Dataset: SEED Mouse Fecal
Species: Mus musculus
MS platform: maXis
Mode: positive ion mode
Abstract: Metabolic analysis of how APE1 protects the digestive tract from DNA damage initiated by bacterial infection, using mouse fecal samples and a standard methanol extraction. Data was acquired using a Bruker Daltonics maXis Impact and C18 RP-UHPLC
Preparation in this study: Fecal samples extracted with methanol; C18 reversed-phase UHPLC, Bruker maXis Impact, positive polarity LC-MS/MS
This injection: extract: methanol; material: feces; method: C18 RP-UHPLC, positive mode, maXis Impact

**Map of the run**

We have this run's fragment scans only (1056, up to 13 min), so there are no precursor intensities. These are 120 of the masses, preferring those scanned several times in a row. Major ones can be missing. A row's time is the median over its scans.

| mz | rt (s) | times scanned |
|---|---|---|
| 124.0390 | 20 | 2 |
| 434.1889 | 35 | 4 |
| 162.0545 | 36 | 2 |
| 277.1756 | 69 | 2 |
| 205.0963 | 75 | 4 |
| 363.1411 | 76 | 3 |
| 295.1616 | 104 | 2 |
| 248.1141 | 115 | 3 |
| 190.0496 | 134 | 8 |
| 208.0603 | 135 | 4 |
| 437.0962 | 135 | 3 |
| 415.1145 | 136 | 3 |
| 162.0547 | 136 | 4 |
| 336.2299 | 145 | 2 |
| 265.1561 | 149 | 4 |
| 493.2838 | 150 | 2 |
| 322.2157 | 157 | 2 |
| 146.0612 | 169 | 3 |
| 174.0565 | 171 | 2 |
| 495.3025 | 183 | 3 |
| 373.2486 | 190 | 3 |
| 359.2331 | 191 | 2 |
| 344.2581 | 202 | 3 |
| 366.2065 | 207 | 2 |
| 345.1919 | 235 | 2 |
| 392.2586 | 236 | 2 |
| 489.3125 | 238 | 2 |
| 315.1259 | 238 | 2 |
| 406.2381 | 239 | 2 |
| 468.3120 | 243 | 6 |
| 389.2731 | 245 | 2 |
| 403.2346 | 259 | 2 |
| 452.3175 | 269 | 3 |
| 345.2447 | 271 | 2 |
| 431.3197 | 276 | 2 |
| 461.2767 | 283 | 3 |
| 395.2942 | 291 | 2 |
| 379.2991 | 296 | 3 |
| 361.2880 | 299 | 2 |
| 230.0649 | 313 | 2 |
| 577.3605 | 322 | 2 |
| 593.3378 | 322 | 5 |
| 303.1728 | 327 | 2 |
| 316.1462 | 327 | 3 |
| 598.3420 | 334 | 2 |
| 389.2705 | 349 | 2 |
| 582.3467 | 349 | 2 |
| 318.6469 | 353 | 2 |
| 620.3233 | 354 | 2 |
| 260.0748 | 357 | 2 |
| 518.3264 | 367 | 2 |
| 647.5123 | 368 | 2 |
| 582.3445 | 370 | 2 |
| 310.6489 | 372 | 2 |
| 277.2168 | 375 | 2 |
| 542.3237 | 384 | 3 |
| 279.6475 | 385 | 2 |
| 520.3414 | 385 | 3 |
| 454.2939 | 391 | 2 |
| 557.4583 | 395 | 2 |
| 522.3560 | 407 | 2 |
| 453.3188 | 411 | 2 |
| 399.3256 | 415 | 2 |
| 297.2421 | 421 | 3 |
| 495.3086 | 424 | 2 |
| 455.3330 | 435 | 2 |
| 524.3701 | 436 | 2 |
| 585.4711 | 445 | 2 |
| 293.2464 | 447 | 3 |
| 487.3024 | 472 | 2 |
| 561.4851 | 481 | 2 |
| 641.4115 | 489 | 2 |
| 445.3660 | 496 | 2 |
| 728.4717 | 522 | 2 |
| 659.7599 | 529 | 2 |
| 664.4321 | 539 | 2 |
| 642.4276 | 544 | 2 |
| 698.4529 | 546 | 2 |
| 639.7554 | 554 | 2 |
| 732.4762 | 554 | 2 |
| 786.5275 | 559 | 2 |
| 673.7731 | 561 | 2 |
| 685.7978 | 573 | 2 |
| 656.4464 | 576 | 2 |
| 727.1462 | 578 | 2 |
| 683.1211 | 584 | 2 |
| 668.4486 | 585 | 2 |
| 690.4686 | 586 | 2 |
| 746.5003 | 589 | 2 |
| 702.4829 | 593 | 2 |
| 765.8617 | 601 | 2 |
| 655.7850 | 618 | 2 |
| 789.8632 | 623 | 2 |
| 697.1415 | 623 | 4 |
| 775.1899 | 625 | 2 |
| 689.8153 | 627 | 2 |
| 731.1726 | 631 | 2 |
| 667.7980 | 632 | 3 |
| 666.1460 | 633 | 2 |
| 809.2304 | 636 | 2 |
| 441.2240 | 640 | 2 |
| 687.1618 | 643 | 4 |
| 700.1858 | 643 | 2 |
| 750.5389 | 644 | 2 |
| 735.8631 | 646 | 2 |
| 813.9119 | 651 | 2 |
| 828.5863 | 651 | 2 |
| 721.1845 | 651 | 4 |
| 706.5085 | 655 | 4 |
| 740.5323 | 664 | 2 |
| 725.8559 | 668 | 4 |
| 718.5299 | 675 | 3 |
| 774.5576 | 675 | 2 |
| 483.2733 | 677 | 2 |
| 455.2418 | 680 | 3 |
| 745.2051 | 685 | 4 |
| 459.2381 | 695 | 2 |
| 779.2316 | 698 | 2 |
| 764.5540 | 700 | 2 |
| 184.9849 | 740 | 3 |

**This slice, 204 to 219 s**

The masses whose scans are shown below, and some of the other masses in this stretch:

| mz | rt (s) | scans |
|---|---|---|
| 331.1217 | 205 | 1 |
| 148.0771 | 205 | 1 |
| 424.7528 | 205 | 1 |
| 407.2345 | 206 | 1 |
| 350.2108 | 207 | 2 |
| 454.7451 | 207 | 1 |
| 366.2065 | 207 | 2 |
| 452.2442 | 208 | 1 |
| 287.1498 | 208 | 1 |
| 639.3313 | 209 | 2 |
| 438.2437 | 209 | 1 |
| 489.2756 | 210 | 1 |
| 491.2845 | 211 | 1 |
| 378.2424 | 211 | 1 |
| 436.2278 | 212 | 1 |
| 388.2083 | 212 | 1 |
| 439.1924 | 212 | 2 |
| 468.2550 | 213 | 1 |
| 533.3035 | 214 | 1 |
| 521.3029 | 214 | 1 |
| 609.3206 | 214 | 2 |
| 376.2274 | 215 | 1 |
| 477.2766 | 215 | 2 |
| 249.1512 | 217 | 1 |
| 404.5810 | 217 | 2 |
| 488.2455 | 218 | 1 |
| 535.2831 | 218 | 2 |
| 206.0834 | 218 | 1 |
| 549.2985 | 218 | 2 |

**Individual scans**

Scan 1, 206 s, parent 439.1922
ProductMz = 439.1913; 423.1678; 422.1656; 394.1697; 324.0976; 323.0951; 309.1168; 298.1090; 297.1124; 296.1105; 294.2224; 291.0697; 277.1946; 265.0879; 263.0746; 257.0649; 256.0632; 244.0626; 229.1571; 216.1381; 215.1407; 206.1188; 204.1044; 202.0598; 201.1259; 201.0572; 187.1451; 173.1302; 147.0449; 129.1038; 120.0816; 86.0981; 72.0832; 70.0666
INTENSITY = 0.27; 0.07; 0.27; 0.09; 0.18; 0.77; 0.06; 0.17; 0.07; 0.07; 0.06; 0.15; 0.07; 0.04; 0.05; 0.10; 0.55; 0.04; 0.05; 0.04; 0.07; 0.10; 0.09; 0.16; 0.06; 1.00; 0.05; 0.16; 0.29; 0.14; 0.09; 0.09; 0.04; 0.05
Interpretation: Ion C24H27N2O6+, likely [M+H]+ of C24H26N2O6; structure open.
Annotated peaks: m/z 70.0666 C4H8N+; m/z 86.0981 C5H12N+; m/z 120.0816 C8H10N+; m/z 129.1038 C6H13N2O+; m/z 147.0449 C9H7O2+; m/z 173.1302 C8H17N2O2+; m/z 187.1451 C9H19N2O2+; m/z 204.1044 C12H14NO2+; m/z 206.1188 C12H16NO2+; m/z 216.1381 C14H18NO+; m/z 244.0626 C13H10NO4+ loss of C11H17NO2; m/z 256.0632 C14H10NO4+ loss of C10H17NO2; m/z 265.0879 C17H13O3+ loss of C7H14N2O3; m/z 297.1124 C18H17O4+ loss of C6H10N2O2; m/z 298.1090 C17H16NO4+ loss of C7H11NO2; m/z 394.1697 C23H24NO5+ loss of CH3NO; m/z 439.1913 C24H27N2O6+ (precursor)

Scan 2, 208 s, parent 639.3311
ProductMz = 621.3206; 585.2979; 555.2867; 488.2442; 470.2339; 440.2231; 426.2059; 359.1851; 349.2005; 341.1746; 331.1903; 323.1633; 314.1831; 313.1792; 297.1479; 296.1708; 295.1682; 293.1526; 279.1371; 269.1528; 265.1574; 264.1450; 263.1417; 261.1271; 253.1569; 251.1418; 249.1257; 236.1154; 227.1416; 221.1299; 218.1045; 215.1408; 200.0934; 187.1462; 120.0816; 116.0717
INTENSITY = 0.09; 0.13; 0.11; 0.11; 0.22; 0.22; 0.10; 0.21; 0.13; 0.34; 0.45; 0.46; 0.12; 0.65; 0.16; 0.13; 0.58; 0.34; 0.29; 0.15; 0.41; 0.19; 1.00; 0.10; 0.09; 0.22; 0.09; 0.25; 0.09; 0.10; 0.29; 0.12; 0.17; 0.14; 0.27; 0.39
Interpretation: Ion C30H47N4O11+, likely [M+H]+ of C30H46N4O11; structure open. This scan alone may not settle the call.
Ranked candidates for C30H46N4O11 [M+H]+: CC(C)CC(NC(=O)C(NCC(=O)C(O)C(O)C(O)CO)C(C)O)C(=O)NC(Cc1ccccc1)C(=O)N1CCCC1C(=O)O (in silico): 0.13; not listed: 0.87
Annotated peaks: m/z 116.0717 C5H10NO2+; m/z 120.0816 C8H10N+; m/z 200.0934 C9H14NO4+; m/z 218.1045 C9H16NO5+; m/z 221.1299 C12H17N2O2+; m/z 261.1271 C19H17O+; m/z 426.2059 C16H32N3O10+; m/z 440.2231 C17H34N3O10+ loss of C13H13NO; m/z 621.3206 C30H45N4O10+ loss of H2O

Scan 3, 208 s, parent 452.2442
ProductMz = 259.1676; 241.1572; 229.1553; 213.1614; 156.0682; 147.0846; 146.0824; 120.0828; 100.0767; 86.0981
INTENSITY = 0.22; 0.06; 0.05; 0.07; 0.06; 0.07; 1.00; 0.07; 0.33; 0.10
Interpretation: Ion C22H34N3O7+, likely [M+H]+ of C22H33N3O7; structure open.
Annotated peaks: m/z 86.0981 C5H12N+; m/z 100.0767 C5H10NO+; m/z 120.0828 C8H10N+; m/z 146.0824 C6H12NO3+; m/z 213.1614 C11H21N2O2+; m/z 229.1553 C11H21N2O3+

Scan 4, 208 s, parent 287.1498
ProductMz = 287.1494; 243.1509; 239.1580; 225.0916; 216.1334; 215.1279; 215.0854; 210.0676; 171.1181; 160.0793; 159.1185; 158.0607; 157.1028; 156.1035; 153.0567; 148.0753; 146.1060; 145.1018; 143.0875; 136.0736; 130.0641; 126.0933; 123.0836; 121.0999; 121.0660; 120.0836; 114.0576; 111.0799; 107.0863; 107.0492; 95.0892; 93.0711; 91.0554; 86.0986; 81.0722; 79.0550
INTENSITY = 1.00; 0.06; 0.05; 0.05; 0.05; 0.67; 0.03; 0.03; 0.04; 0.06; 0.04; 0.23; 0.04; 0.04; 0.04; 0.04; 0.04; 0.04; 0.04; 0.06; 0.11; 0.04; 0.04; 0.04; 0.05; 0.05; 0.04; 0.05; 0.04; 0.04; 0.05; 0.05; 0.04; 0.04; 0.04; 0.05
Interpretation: Best ion formula, uncertain: C12H24NaO6+. This scan alone may not settle the call.
Annotated peaks: m/z 79.0550 C6H7+; m/z 91.0554 C7H7+; m/z 93.0711 C7H9+; m/z 107.0492 C7H7O+; m/z 107.0863 C8H11+; m/z 121.0660 C8H9O+; m/z 143.0875 C11H11+; m/z 145.1018 C11H13+; m/z 153.0567 C8H9O3+; m/z 157.1028 C12H13+; m/z 287.1494 C12H24NaO6+ (precursor)

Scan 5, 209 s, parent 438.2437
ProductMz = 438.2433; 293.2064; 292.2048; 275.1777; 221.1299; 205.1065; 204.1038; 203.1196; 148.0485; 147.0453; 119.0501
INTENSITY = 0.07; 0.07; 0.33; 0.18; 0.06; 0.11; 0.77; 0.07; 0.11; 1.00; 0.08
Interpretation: Tentatively Dicoumaroyl Spermidine, O=C(C=Cc1ccc(O)cc1)NCCCCNCCCNC(=O)C=Cc1ccc(O)cc1 (C25H31N3O4, [M+H]+).
Ranked candidates for C25H31N3O4 [M+H]+: Dicoumaroyl Spermidine, O=C(C=Cc1ccc(O)cc1)NCCCCNCCCNC(=O)C=Cc1ccc(O)cc1: 0.52; O=C1CC(c2ccc(O)cc2)NCCCN(C(=O)C=Cc2ccc(O)cc2)CCCCN1: 0.09; O=C1CC(c2ccc(O)cc2)NCCCCN(C(=O)C=Cc2ccc(O)cc2)CCCN1 (in silico): 0.03; not listed: 0.36
Annotated peaks: m/z 119.0501 C8H7O+; m/z 147.0453 C9H7O2+; m/z 203.1196 C12H15N2O+; m/z 204.1038 C12H14NO2+; m/z 221.1299 C12H17N2O2+; m/z 438.2433 C25H32N3O4+ (precursor)

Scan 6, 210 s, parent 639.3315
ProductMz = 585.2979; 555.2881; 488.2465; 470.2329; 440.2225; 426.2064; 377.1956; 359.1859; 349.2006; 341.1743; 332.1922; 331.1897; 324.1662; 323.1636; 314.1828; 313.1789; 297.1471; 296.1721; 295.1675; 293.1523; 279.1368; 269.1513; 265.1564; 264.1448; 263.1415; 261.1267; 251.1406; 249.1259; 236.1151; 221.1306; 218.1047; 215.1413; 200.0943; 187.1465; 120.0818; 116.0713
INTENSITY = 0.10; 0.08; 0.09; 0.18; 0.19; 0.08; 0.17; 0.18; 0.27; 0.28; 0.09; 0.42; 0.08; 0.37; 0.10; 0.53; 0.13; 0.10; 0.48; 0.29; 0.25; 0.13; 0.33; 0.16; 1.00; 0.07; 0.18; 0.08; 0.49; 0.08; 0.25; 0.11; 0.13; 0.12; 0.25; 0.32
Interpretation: Ion C30H47N4O11+, likely [M+H]+ of C30H46N4O11; structure open. This scan alone may not settle the call.
Ranked candidates for C30H46N4O11 [M+H]+: CC(C)CC(NC(=O)C(NCC(=O)C(O)C(O)C(O)CO)C(C)O)C(=O)NC(Cc1ccccc1)C(=O)N1CCCC1C(=O)O (in silico): 0.07; CCC(C)C(NC(=O)C(NCC(=O)C(O)C(O)C(O)CO)C(C)O)C(=O)NC(Cc1ccccc1)C(=O)N1CCCC1C(=O)O (in silico): 0.06; not listed: 0.87
Annotated peaks: m/z 116.0713 C5H10NO2+; m/z 120.0818 C8H10N+; m/z 236.1151 C9H18NO6+; m/z 426.2064 C16H32N3O10+; m/z 440.2225 C17H34N3O10+ loss of C13H13NO; m/z 470.2329 C18H36N3O11+ loss of C12H11N; m/z 488.2465 C23H38NO10+ loss of C7H9N3O

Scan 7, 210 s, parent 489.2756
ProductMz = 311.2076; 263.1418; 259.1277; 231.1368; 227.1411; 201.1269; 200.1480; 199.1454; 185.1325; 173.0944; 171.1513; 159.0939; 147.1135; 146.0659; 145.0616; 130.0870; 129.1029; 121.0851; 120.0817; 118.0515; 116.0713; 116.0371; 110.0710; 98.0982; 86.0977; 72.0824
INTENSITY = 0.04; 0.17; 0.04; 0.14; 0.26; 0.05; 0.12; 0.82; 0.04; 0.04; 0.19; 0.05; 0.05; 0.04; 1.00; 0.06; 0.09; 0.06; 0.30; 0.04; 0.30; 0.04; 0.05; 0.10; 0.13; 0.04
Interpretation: Best ion formula, uncertain: C25H37N4O6+.
Annotated peaks: m/z 72.0824 C4H10N+; m/z 86.0977 C5H12N+; m/z 98.0982 C6H12N+; m/z 110.0710 C5H8N3+; m/z 116.0713 C5H10NO2+; m/z 118.0515 C4H8NO3+; m/z 120.0817 C8H10N+; m/z 129.1029 C6H13N2O+; m/z 130.0870 C6H12NO2+; m/z 145.0616 C5H9N2O3+; m/z 147.1135 C6H15N2O2+; m/z 171.1513 C9H19N2O+; m/z 185.1325 C14H17+; m/z 199.1454 C10H19N2O2+; m/z 201.1269 C14H17O+; m/z 259.1277 C11H19N2O5+; m/z 311.2076 C15H27N4O3+ loss of C10H10O3

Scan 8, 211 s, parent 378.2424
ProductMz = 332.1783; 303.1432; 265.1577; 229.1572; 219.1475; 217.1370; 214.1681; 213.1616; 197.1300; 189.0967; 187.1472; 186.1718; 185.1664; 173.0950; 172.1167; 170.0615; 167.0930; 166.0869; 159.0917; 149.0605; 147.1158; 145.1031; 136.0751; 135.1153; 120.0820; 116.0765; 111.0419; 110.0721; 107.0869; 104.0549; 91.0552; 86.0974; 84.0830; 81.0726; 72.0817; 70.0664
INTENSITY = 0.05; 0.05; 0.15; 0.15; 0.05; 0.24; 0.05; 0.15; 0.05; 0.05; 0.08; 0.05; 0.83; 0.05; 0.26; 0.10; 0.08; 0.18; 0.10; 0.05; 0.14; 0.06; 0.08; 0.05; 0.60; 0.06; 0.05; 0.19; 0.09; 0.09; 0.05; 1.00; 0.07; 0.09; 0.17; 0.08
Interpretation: Ion C20H32N3O4+, likely [M+H]+ of C20H31N3O4; structure open. This scan alone may not settle the call.
Ranked candidates for C20H31N3O4 [M+H]+: Val-Leu-Phe, CC(C)CC(NC(=O)C(N)C(C)C)C(=O)NC(Cc1ccccc1)C(=O)O: 0.15; Val-Ile-Phe, CCC(C)C(NC(=O)C(N)C(C)C)C(=O)NC(Cc1ccccc1)C(=O)O: 0.06; not listed: 0.79
Annotated peaks: m/z 70.0664 C4H8N+; m/z 72.0817 C4H10N+; m/z 86.0974 C5H12N+; m/z 91.0552 C7H7+; m/z 107.0869 C8H11+; m/z 110.0721 C5H8N3+; m/z 120.0820 C8H10N+; m/z 135.1153 C10H15+; m/z 136.0751 C8H10NO+; m/z 145.1031 C11H13+; m/z 147.1158 C11H15+; m/z 149.0605 C9H9O2+; m/z 159.0917 C10H11N2+; m/z 166.0869 C9H12NO2+; m/z 170.0615 C11H8NO+; m/z 185.1664 C10H21N2O+ loss of C10H11NO3; m/z 187.1472 C14H19+ loss of C6H13N3O4; m/z 197.1300 C10H17N2O2+ loss of C10H15NO2; m/z 219.1475 C13H19N2O+ loss of C7H13NO3

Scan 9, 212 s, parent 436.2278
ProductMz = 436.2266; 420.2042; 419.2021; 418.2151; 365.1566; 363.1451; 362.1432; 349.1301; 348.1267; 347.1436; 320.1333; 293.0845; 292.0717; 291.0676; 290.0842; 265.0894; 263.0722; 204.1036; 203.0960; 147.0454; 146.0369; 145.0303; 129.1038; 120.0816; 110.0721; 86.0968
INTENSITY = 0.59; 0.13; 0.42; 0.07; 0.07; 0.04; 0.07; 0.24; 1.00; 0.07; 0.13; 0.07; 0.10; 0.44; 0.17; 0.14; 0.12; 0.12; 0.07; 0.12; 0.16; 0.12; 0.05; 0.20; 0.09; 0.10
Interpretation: Ion C25H30N3O4+, likely [M+H]+ of C25H29N3O4; structure open.
Ranked candidates for C25H29N3O4 [M+H]+: Cadabicine, O=C1C=Cc2ccc(O)c(c2)Oc2ccc(cc2)C=CC(=O)NCCCNCCCCN1: 0.18; O=C1C=Cc2ccc(cc2)Oc2cc(ccc2O)C=CC(=O)NCCCNCCCCN1 (in silico): 0.08; not listed: 0.74
Annotated peaks: m/z 86.0968 C5H12N+; m/z 110.0721 C5H8N3+; m/z 120.0816 C8H10N+; m/z 129.1038 C6H13N2O+; m/z 145.0303 C9H5O2+; m/z 147.0454 C9H7O2+; m/z 204.1036 C12H14NO2+; m/z 263.0722 C17H11O3+ loss of C8H19N3O; m/z 265.0894 C17H13O3+ loss of C8H17N3O; m/z 290.0842 C18H12NO3+ loss of C7H18N2O; m/z 291.0676 C18H11O4+ loss of C7H19N3; m/z 293.0845 C18H13O4+ loss of C7H17N3; m/z 348.1267 C21H18NO4+ loss of C4H12N2; m/z 362.1432 C22H20NO4+ loss of C3H10N2; m/z 418.2151 C25H28N3O3+ loss of H2O; m/z 436.2266 C25H30N3O4+ (precursor)

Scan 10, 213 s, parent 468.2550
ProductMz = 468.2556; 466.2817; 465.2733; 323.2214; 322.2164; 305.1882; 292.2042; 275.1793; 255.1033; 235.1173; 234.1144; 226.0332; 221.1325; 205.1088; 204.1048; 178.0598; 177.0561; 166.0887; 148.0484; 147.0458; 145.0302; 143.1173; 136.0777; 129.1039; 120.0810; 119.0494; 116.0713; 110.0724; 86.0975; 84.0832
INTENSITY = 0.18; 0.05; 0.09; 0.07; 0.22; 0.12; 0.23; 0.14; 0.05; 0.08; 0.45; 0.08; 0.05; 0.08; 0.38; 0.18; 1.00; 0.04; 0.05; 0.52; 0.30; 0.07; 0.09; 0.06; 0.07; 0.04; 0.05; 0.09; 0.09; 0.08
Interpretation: Ion C26H34N3O5+, likely [M+H]+ of C26H33N3O5; structure open. This scan alone may not settle the call.
Ranked candidates for C26H33N3O5 [M+H]+: COc1cc(C=CC(=O)NCCCNCCCCNC(=O)C=Cc2ccc(O)cc2)ccc1O: 0.07; COc1cc(C=CC(=O)NCCCCNCCCNC(=O)C=Cc2ccc(O)cc2)ccc1O: 0.05; COc1cc(C=CC(=O)NCCCN(CCCCN)C(=O)C=Cc2ccc(O)cc2)ccc1O: 0.05; COc1cc(C=CC(=O)N(CCCN)CCCCNC(=O)C=Cc2ccc(O)cc2)ccc1O: 0.04; COc1cc(C=CC(=O)N(CCCCN)CCCNC(=O)C=Cc2ccc(O)cc2)ccc1O: 0.04; not listed: 0.75
Annotated peaks: m/z 86.0975 C5H12N+; m/z 110.0724 C5H8N3+; m/z 116.0713 C5H10NO2+; m/z 119.0494 C8H7O+; m/z 120.0810 C8H10N+; m/z 129.1039 C6H13N2O+; m/z 136.0777 C8H10NO+; m/z 143.1173 C7H15N2O+; m/z 145.0302 C9H5O2+; m/z 147.0458 C9H7O2+; m/z 177.0561 C10H9O3+; m/z 221.1325 C17H17+; m/z 234.1144 C13H16NO3+; m/z 255.1033 C16H15O3+; m/z 275.1793 C21H23+ loss of C5H11N3O5

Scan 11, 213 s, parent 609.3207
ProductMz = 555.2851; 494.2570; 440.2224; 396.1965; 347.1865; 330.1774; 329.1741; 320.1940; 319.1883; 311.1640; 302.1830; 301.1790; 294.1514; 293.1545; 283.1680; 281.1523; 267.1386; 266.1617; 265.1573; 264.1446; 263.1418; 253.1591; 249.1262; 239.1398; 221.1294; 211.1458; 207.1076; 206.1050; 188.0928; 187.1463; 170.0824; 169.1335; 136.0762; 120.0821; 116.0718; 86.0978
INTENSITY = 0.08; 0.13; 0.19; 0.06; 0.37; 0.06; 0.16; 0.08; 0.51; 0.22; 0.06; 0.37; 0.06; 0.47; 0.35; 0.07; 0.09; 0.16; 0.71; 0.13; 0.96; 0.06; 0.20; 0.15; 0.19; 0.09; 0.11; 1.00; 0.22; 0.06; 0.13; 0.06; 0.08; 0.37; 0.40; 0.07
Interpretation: Ion C29H45N4O10+, likely [M+H]+ of C29H44N4O10; structure open.
Annotated peaks: m/z 86.0978 C5H12N+; m/z 116.0718 C5H10NO2+; m/z 120.0821 C8H10N+; m/z 136.0762 C8H10NO+; m/z 169.1335 C9H17N2O+; m/z 170.0824 C8H12NO3+; m/z 188.0928 C8H14NO4+; m/z 211.1458 C11H19N2O2+; m/z 221.1294 C12H17N2O2+; m/z 239.1398 C12H19N2O3+; m/z 253.1591 C18H21O+; m/z 267.1386 C18H19O2+; m/z 293.1545 C20H21O2+; m/z 294.1514 C19H20NO2+; m/z 347.1865 C20H27O5+; m/z 396.1965 C15H30N3O9+; m/z 440.2224 C17H34N3O10+ loss of C12H11N; m/z 555.2851 C29H39N4O7+ loss of 3 H2O

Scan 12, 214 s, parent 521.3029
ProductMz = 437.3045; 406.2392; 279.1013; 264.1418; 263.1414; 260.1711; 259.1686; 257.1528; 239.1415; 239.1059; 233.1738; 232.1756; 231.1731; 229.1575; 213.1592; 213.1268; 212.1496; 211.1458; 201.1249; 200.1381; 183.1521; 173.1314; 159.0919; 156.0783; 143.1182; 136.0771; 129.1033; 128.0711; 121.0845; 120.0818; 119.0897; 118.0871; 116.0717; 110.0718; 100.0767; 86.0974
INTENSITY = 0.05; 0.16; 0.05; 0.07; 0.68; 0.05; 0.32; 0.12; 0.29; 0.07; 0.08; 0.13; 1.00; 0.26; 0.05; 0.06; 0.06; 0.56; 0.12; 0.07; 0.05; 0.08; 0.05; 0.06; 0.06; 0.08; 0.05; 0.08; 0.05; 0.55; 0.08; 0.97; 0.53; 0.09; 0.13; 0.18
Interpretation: Ion C26H41N4O7+, likely [M+H]+ of C26H40N4O7; structure open. This scan alone may not settle the call.
Annotated peaks: m/z 86.0974 C5H12N+; m/z 100.0767 C5H10NO+; m/z 110.0718 C5H8N3+; m/z 116.0717 C5H10NO2+; m/z 118.0871 C5H12NO2+; m/z 120.0818 C8H10N+; m/z 128.0711 C6H10NO2+; m/z 129.1033 C6H13N2O+; m/z 136.0771 C8H10NO+; m/z 143.1182 C7H15N2O+; m/z 159.0919 C10H11N2+; m/z 173.1314 C13H17+; m/z 200.1381 C9H18N3O2+; m/z 201.1249 C9H17N2O3+; m/z 211.1458 C11H19N2O2+; m/z 213.1268 C15H17O+; m/z 213.1592 C11H21N2O2+; m/z 239.1059 C16H15O2+; m/z 279.1013 C18H15O3+; m/z 437.3045 C24H41N2O5+ loss of C2N2O2

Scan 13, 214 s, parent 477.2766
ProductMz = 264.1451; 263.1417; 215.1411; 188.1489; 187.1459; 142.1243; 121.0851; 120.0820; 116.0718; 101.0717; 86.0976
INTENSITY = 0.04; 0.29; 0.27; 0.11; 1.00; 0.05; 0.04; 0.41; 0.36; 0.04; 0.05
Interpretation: Best ion formula, uncertain: C24H37N4O6+. This scan alone may not settle the call.
Annotated peaks: m/z 86.0976 C5H12N+; m/z 101.0717 C4H9N2O+; m/z 116.0718 C5H10NO2+; m/z 120.0820 C8H10N+; m/z 142.1243 C8H16NO+; m/z 187.1459 C9H19N2O2+; m/z 263.1417 C14H19N2O3+

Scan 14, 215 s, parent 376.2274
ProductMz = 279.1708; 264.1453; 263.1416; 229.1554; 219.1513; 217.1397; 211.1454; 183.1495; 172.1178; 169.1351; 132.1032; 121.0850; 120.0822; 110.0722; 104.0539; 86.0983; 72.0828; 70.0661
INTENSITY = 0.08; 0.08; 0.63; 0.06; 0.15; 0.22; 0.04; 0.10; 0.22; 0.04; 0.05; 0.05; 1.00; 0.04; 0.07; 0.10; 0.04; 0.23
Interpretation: Ion C20H30N3O4+, likely [M+H]+ of C20H29N3O4; structure open.
Annotated peaks: m/z 70.0661 C4H8N+; m/z 72.0828 C4H10N+; m/z 86.0983 C5H12N+; m/z 110.0722 C5H8N3+; m/z 120.0822 C8H10N+; m/z 132.1032 C6H14NO2+; m/z 169.1351 C9H17N2O+; m/z 183.1495 C10H19N2O+ loss of C10H11NO3; m/z 211.1454 C11H19N2O2+ loss of C9H11NO2; m/z 219.1513 C13H19N2O+ loss of C7H11NO3; m/z 229.1554 C11H21N2O3+ loss of C9H9NO; m/z 279.1708 C15H23N2O3+ loss of C5H7NO

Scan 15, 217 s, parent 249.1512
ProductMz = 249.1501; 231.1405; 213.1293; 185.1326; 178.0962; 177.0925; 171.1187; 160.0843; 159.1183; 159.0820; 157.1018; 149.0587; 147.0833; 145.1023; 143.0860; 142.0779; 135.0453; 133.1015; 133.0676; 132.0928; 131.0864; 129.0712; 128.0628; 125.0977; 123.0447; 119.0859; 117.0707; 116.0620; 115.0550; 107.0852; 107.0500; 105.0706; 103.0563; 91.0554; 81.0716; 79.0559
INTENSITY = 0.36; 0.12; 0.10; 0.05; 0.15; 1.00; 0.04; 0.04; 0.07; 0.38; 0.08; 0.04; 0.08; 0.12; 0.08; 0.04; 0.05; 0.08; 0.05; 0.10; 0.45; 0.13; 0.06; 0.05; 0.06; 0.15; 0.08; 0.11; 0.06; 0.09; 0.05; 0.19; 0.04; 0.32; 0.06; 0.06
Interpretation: Best ion formula, uncertain: C15H21O3+. This scan alone may not settle the call.
Annotated peaks: m/z 79.0559 C6H7+ loss of C9H14O3; m/z 81.0716 C6H9+ loss of C9H12O3; m/z 91.0554 C7H7+ loss of C8H14O3; m/z 105.0706 C8H9+ loss of C7H12O3; m/z 107.0500 C7H7O+ loss of C8H14O2; m/z 107.0852 C8H11+ loss of C7H10O3; m/z 115.0550 C9H7+ loss of C6H14O3; m/z 117.0707 C9H9+ loss of C6H12O3; m/z 119.0859 C9H11+ loss of C6H10O3; m/z 123.0447 C7H7O2+ loss of C8H14O; m/z 125.0977 C8H13O+ loss of C7H8O2; m/z 129.0712 C10H9+ loss of C5H12O3; m/z 131.0864 C10H11+ loss of C5H10O3; m/z 133.1015 C10H13+ loss of C5H8O3; m/z 135.0453 C8H7O2+ loss of C7H14O; m/z 143.0860 C11H11+ loss of C4H10O3; m/z 145.1023 C11H13+ loss of C4H8O3; m/z 149.0587 C9H9O2+ loss of C6H12O; m/z 157.1018 C12H13+ loss of C3H8O3; m/z 159.0820 C11H11O+ loss of C4H10O2; m/z 159.1183 C12H15+ loss of C3H6O3; m/z 171.1187 C13H15+ loss of C2H6O3; m/z 177.0925 C11H13O2+ loss of C4H8O; m/z 185.1326 C14H17+ loss of CH2O2 + H2O; m/z 213.1293 C15H17O+ loss of 2 H2O; m/z 231.1405 C15H19O2+ loss of H2O; m/z 249.1501 C15H21O3+ (precursor)

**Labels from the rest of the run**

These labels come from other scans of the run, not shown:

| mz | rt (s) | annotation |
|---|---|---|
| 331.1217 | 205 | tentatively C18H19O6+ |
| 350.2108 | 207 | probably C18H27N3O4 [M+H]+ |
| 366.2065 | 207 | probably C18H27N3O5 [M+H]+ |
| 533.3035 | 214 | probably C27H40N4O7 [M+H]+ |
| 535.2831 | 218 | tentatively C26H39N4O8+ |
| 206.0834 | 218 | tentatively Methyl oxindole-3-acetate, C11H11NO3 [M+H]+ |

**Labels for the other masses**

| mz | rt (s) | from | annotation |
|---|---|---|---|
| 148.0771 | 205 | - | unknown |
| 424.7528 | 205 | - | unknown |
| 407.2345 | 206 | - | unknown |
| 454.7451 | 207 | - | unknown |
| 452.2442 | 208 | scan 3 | probably C22H33N3O7 [M+H]+ |
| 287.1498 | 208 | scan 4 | tentatively C12H24NaO6+ |
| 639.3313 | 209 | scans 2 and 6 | probably C30H46N4O11 [M+H]+ |
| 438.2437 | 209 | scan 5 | tentatively Dicoumaroyl Spermidine, C25H31N3O4 [M+H]+ |
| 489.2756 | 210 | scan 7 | tentatively C25H37N4O6+ |
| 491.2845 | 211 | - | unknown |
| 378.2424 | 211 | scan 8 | probably C20H31N3O4 [M+H]+ |
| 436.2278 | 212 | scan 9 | probably C25H29N3O4 [M+H]+ |
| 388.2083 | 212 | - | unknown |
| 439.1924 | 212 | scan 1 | probably C24H26N2O6 [M+H]+ |
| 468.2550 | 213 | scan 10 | probably C26H33N3O5 [M+H]+ |
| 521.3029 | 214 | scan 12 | probably C26H40N4O7 [M+H]+ |
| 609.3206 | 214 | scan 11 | probably C29H44N4O10 [M+H]+ |
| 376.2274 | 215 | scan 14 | probably C20H29N3O4 [M+H]+ |
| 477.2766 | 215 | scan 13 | tentatively C24H37N4O6+ |
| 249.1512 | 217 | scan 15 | tentatively C15H21O3+ |
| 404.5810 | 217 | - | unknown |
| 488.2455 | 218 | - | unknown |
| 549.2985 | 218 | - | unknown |